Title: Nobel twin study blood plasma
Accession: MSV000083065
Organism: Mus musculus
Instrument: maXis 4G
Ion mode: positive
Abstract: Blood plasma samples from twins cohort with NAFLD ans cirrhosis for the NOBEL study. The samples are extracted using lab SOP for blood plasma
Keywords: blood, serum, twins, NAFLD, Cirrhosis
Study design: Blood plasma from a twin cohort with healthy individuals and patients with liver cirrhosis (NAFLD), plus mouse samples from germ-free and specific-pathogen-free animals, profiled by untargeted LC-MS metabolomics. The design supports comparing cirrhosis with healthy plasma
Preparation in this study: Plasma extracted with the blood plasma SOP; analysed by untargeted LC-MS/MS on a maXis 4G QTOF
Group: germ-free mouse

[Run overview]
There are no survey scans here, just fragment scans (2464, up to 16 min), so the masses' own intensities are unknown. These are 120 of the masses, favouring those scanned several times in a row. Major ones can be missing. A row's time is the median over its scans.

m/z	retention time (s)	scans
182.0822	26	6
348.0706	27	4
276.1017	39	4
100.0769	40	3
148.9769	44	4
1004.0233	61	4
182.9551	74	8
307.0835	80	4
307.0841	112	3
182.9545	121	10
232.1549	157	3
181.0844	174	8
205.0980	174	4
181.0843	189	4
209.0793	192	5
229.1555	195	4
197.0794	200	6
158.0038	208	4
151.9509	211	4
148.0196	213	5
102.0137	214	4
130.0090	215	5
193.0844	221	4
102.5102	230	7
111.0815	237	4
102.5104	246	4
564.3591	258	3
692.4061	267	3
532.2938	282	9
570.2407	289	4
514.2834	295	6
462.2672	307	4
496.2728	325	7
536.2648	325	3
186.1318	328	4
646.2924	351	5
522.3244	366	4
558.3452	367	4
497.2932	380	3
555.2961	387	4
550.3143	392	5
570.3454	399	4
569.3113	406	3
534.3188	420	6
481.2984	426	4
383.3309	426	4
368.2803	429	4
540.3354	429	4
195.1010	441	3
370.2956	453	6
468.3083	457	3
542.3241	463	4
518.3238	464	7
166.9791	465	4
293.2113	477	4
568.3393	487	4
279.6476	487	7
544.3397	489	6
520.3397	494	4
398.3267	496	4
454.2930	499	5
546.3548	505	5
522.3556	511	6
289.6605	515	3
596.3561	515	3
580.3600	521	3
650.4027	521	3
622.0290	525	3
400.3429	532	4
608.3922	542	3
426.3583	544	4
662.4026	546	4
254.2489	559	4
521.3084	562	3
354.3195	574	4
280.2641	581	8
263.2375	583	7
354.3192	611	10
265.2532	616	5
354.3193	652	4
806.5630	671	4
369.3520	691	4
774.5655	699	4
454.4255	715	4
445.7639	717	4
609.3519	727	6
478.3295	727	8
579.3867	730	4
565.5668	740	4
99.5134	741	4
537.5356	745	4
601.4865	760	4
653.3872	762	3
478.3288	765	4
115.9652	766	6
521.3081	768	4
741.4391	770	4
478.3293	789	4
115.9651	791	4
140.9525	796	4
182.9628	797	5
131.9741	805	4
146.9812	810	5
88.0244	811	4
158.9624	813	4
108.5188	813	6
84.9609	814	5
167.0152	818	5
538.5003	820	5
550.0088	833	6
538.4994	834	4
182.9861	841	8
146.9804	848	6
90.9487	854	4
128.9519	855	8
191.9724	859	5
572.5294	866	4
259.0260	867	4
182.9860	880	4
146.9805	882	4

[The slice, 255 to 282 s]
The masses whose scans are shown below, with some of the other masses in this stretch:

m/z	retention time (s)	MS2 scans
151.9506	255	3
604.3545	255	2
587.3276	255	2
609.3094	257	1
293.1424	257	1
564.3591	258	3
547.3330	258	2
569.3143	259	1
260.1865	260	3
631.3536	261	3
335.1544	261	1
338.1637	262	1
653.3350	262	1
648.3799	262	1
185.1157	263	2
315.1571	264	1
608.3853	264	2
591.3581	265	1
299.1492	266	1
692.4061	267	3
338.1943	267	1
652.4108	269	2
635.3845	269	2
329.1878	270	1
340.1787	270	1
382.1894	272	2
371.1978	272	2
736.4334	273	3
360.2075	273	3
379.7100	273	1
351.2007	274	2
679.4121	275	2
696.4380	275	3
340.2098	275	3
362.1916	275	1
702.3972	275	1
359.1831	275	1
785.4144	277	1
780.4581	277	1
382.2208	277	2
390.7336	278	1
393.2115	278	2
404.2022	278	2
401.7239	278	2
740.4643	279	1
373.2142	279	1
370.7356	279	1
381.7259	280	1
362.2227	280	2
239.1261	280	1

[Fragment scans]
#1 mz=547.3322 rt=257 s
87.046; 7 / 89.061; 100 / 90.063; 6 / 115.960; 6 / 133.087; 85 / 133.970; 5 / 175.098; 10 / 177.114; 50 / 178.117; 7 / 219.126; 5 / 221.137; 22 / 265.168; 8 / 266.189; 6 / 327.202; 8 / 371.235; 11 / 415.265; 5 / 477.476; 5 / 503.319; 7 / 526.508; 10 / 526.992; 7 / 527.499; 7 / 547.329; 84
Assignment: Unknown.

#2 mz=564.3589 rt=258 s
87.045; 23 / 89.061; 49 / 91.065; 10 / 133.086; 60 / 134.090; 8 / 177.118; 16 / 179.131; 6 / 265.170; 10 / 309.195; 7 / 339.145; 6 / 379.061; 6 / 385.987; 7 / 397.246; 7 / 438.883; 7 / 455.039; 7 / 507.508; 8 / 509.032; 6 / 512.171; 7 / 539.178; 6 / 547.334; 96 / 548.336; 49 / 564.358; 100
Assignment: Neutral losses: NH3 to 547.334.

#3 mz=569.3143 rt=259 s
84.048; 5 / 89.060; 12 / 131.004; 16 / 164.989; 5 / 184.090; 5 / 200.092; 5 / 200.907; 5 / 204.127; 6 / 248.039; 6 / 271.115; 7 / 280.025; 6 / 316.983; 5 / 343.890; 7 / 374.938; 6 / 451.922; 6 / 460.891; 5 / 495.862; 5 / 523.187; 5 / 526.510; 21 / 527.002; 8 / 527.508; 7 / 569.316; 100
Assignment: Composition C24H50NaO13+; not identified further. Another ion of the same compound would help confirm this.

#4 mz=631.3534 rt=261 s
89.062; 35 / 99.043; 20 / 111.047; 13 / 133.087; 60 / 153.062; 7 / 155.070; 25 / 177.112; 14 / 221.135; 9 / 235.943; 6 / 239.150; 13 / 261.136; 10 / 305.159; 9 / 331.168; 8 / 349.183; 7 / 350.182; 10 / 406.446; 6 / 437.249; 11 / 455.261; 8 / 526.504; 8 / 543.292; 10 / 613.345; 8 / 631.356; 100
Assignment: Best ion formula, uncertain: C28H55O15+. A better scan would help confirm this.

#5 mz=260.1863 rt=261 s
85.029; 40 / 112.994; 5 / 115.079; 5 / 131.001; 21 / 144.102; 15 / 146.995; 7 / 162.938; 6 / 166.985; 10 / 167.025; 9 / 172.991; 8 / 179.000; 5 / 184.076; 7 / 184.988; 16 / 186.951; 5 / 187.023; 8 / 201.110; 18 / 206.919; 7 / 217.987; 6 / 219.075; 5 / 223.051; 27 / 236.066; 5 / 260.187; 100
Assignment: Best ion formula, uncertain: C13H26NO4+.

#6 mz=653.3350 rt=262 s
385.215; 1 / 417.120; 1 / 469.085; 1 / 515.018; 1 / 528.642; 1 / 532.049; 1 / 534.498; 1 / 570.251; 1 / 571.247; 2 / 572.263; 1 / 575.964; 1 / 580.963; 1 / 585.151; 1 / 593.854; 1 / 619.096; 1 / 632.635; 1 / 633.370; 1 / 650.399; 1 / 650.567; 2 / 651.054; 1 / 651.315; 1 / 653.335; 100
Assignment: Best ion formula, uncertain: C28H54NaO15+. Another ion of the same compound would help confirm this.

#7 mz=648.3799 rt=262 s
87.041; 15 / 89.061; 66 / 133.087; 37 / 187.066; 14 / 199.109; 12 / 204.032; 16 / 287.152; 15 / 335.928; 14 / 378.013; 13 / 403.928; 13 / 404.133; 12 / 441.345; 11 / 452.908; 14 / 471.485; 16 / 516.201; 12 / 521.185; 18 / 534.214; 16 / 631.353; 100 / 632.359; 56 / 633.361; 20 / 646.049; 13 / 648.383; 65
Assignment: Best ion formula, uncertain: C28H58NO15+. A better scan would help confirm this.

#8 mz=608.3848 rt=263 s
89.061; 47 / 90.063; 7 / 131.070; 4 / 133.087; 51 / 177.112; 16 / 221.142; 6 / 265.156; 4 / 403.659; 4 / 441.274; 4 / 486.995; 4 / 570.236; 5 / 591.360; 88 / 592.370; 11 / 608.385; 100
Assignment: Likely HO-PEG13-OH, OCCOCCOCCOCCOCCOCCOCCOCCOCCOCCOCCOCCOCCO (C26H54O14, [M+NH4]+). A better scan would help confirm this.
Assigned peaks: m/z 131.070 C6H11O3+; m/z 133.087 C6H13O3+ (piece *CCOCCOCCO); m/z 591.360 C26H55O14+; m/z 608.385 C26H58NO14+ (precursor)
Structure candidates for C26H54O14 [M+NH4]+, most likely first: HO-PEG13-OH, OCCOCCOCCOCCOCCOCCOCCOCCOCCOCCOCCOCCOCCO: 0.89; something else: 0.11

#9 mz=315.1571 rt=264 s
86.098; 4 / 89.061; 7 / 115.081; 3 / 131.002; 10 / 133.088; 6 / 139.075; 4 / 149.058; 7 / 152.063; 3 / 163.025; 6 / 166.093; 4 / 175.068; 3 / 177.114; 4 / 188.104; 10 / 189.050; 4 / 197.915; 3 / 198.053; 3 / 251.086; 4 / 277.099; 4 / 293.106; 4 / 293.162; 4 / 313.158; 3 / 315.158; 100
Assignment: Best ion formula, uncertain: C17H24NaO4+. Another ion of the same compound would help confirm this.

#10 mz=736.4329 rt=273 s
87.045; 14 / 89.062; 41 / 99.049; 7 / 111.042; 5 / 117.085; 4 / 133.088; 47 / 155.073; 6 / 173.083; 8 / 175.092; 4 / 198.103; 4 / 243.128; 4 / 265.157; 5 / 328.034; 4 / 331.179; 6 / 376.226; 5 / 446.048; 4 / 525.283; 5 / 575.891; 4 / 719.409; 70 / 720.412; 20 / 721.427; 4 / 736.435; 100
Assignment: Neutral losses: NH3 to 719.409.

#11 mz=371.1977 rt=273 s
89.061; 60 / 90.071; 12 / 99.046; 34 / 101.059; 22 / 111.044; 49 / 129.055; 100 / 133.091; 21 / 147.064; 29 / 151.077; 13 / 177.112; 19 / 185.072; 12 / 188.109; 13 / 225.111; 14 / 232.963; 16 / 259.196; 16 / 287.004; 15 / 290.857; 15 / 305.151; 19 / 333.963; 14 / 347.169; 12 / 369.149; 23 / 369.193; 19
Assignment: No annotation.

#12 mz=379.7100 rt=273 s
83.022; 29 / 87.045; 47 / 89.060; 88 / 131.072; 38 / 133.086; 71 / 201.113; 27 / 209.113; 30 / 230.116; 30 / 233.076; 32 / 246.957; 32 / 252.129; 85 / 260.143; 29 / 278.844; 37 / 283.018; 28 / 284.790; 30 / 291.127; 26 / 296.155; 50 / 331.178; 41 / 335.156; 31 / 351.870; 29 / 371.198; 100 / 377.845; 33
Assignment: Unknown.

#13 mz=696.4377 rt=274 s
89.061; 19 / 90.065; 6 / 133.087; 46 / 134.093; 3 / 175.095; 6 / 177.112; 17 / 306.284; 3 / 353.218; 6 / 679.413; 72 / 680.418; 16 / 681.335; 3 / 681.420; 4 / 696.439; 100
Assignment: Likely HO-PEG15-OH, OCCOCCOCCOCCOCCOCCOCCOCCOCCOCCOCCOCCOCCOCCOCCO (C30H62O16, [M+NH4]+). A better scan would help confirm this.
Assigned peaks: m/z 89.061 C4H9O2+ (piece *CCOCCO); m/z 133.087 C6H13O3+ (piece *CCOCCOCCO); m/z 353.218 C16H33O8+ (piece *CCOCCOCCOCCOCCOCCOCCOCCO); m/z 679.413 C30H63O16+; m/z 696.439 C30H66NO16+ (precursor)
Structure candidates for C30H62O16 [M+NH4]+, most likely first: HO-PEG15-OH, OCCOCCOCCOCCOCCOCCOCCOCCOCCOCCOCCOCCOCCOCCOCCO: 0.87; something else: 0.13

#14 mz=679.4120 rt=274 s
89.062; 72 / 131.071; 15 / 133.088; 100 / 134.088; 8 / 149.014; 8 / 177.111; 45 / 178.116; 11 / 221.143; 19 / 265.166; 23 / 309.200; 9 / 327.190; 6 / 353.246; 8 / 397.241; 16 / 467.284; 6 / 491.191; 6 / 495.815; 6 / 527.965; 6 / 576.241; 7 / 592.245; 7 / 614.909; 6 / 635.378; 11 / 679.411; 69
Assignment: Comes out with scan 13, and together they fit one molecule, C30H62O16, as [M+NH4]+ there and [M+H]+ here. The ion is then C30H63O16+.

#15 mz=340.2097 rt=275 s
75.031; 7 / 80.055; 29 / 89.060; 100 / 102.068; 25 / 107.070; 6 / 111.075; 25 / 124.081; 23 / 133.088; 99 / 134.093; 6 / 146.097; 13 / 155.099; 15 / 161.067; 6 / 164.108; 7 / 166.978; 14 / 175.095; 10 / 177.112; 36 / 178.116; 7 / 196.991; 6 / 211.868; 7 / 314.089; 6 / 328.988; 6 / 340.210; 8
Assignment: No annotation.

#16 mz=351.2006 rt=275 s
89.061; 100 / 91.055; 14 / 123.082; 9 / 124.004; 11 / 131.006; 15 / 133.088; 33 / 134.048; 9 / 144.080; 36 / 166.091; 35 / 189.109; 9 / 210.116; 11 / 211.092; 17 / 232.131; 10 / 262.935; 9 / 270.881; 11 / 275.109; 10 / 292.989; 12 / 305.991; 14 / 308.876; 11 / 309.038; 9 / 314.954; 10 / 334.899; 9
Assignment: No annotation.

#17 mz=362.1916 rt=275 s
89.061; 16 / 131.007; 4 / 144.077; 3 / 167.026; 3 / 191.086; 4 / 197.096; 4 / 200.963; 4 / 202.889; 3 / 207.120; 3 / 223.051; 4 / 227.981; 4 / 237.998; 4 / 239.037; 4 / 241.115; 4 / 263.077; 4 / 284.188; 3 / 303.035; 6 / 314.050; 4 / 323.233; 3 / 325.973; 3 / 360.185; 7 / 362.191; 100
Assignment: No annotation.

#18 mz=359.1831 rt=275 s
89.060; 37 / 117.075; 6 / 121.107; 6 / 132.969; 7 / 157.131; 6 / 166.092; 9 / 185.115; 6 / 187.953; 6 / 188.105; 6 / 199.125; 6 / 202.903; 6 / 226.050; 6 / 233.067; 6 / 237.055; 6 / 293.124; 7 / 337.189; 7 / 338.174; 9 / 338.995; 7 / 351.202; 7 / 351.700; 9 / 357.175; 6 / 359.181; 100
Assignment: No annotation.

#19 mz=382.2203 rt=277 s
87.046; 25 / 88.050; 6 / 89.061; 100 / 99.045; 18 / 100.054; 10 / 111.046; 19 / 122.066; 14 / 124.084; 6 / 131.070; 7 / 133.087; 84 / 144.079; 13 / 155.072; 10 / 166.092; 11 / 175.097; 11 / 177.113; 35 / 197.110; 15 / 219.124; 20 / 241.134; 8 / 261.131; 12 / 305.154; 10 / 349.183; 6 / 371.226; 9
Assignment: Unknown.

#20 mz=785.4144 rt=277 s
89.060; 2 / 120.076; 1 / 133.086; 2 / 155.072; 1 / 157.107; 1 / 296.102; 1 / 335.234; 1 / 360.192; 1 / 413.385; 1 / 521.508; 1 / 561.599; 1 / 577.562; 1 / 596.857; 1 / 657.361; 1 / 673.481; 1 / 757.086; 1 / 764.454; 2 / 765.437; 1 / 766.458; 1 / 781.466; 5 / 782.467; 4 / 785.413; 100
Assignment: Unassigned.

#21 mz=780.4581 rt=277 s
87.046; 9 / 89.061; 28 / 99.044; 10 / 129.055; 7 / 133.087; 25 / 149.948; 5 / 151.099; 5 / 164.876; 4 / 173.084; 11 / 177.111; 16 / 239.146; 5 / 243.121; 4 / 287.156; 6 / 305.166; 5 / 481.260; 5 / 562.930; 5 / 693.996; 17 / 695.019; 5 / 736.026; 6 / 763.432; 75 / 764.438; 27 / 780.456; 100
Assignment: Not annotated.

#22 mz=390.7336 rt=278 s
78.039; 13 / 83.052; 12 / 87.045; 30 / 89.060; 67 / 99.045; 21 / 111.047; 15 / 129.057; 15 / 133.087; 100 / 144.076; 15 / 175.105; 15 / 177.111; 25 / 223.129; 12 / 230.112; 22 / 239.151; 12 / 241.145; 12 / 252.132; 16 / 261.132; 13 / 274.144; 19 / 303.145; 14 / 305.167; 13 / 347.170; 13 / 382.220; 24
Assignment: Unknown.

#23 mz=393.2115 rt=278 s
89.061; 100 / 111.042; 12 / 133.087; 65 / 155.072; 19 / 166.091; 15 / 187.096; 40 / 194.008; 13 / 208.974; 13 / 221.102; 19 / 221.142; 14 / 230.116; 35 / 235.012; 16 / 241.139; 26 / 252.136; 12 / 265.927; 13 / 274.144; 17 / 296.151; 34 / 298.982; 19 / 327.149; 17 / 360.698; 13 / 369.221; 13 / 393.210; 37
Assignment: No confident match or formula.

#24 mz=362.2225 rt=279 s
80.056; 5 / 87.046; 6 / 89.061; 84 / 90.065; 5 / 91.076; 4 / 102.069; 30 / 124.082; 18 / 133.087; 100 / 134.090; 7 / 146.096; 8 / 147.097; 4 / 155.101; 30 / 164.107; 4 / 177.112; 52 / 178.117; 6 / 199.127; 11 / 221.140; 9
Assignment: Not annotated.

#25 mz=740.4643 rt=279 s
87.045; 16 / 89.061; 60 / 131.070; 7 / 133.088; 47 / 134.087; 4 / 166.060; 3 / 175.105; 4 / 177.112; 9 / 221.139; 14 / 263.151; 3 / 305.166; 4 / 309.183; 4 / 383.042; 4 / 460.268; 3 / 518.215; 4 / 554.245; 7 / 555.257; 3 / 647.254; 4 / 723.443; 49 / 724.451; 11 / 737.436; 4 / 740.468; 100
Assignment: [M+NH4]+ of C32H66O17; best candidate, uncertain: HO-PEG16-OH, OCCOCCOCCOCCOCCOCCOCCOCCOCCOCCOCCOCCOCCOCCOCCOCCO.
Assigned peaks: m/z 87.045 C4H7O2+; m/z 89.061 C4H9O2+; m/z 177.112 C8H17O4+; m/z 221.139 C10H21O5+; m/z 263.151 C12H23O6+; m/z 723.443 C32H67O17+; m/z 740.468 C32H70NO17+ (precursor)
Structure candidates for C32H66O17 [M+NH4]+, most likely first: HO-PEG16-OH, OCCOCCOCCOCCOCCOCCOCCOCCOCCOCCOCCOCCOCCOCCOCCOCCO: 0.63; something else: 0.37

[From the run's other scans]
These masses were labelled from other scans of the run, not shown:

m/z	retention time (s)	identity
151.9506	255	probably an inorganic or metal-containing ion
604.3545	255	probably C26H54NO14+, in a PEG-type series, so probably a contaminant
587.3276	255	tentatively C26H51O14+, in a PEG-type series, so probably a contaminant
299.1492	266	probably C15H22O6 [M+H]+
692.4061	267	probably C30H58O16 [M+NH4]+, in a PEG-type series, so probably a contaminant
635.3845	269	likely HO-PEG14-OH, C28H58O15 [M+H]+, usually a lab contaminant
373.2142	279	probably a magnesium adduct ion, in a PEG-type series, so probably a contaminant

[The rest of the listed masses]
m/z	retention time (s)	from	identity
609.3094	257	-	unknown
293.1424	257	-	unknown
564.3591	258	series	probably an ethoxylated polymer, in a series 44.026 Da apart in neutral mass
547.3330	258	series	probably an ethoxylated polymer, in a series 44.026 Da apart in neutral mass
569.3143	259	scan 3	probably C24H50NaO13+
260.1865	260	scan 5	tentatively C13H26NO4+
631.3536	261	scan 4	tentatively C28H55O15+, in a PEG-type series, so probably a contaminant
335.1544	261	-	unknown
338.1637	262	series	probably an ethoxylated polymer, in a series 44.026 Da apart in neutral mass
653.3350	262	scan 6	tentatively C28H54NaO15+
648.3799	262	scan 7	tentatively C28H58NO15+, in a PEG-type series, so probably a contaminant
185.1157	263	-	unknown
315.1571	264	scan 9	tentatively C17H24NaO4+
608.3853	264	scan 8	likely HO-PEG13-OH, C26H54O14 [M+NH4]+, usually a lab contaminant
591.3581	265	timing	probably [M+H]+ of the molecule that gives 608.3853 (likely HO-PEG13-OH), usually a lab contaminant
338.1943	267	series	probably an ethoxylated polymer, in a series 44.026 Da apart in neutral mass
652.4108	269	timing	probably [M+NH4]+ of the molecule that gives 635.3845 (likely HO-PEG14-OH), usually a lab contaminant
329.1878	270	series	probably an ethoxylated polymer, in a series 44.026 Da apart in neutral mass
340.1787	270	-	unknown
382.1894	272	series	probably an ethoxylated polymer, in a series 44.026 Da apart in neutral mass
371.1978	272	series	probably an ethoxylated polymer, in a series 44.026 Da apart in neutral mass
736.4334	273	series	probably an ethoxylated polymer, in a series 44.026 Da apart in neutral mass
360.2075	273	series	probably an ethoxylated polymer, in a series 44.026 Da apart in neutral mass
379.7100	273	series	probably an ethoxylated polymer, in a series 44.026 Da apart in neutral mass
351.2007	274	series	probably an ethoxylated polymer, in a series 44.026 Da apart in neutral mass
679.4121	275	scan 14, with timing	probably [M+H]+ of the molecule that gives 696.4380 (likely HO-PEG15-OH), usually a lab contaminant
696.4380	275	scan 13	likely HO-PEG15-OH, C30H62O16 [M+NH4]+, usually a lab contaminant
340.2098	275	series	probably an ethoxylated polymer, in a series 44.026 Da apart in neutral mass
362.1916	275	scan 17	unknown
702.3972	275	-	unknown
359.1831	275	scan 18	unknown
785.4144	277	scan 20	unknown
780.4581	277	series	probably an ethoxylated polymer, in a series 44.026 Da apart in neutral mass
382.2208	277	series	probably an ethoxylated polymer, in a series 44.026 Da apart in neutral mass
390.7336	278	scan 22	unknown
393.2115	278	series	probably an ethoxylated polymer, in a series 44.026 Da apart in neutral mass
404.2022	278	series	probably an ethoxylated polymer, in a series 44.026 Da apart in neutral mass
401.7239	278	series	probably an ethoxylated polymer, in a series 44.026 Da apart in neutral mass
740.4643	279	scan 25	tentatively HO-PEG16-OH, C32H66O17 [M+NH4]+, usually a lab contaminant
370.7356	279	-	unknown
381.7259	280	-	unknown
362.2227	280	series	probably an ethoxylated polymer, in a series 44.026 Da apart in neutral mass
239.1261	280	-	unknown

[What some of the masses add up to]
- At 264 s, 2 masses probably come from one molecule, likely HO-PEG13-OH (C26H54O14), usually a lab contaminant: 608.3853 [M+NH4]+ and 591.3581 [M+H]+.
- At 269 s, 2 masses probably come from one molecule, likely HO-PEG14-OH (C28H58O15), usually a lab contaminant: 635.3845 [M+H]+ and 652.4108 [M+NH4]+.
- At 275 s, 2 masses probably come from one molecule, likely HO-PEG15-OH (C30H62O16), usually a lab contaminant: 696.4380 [M+NH4]+ and 679.4121 [M+H]+.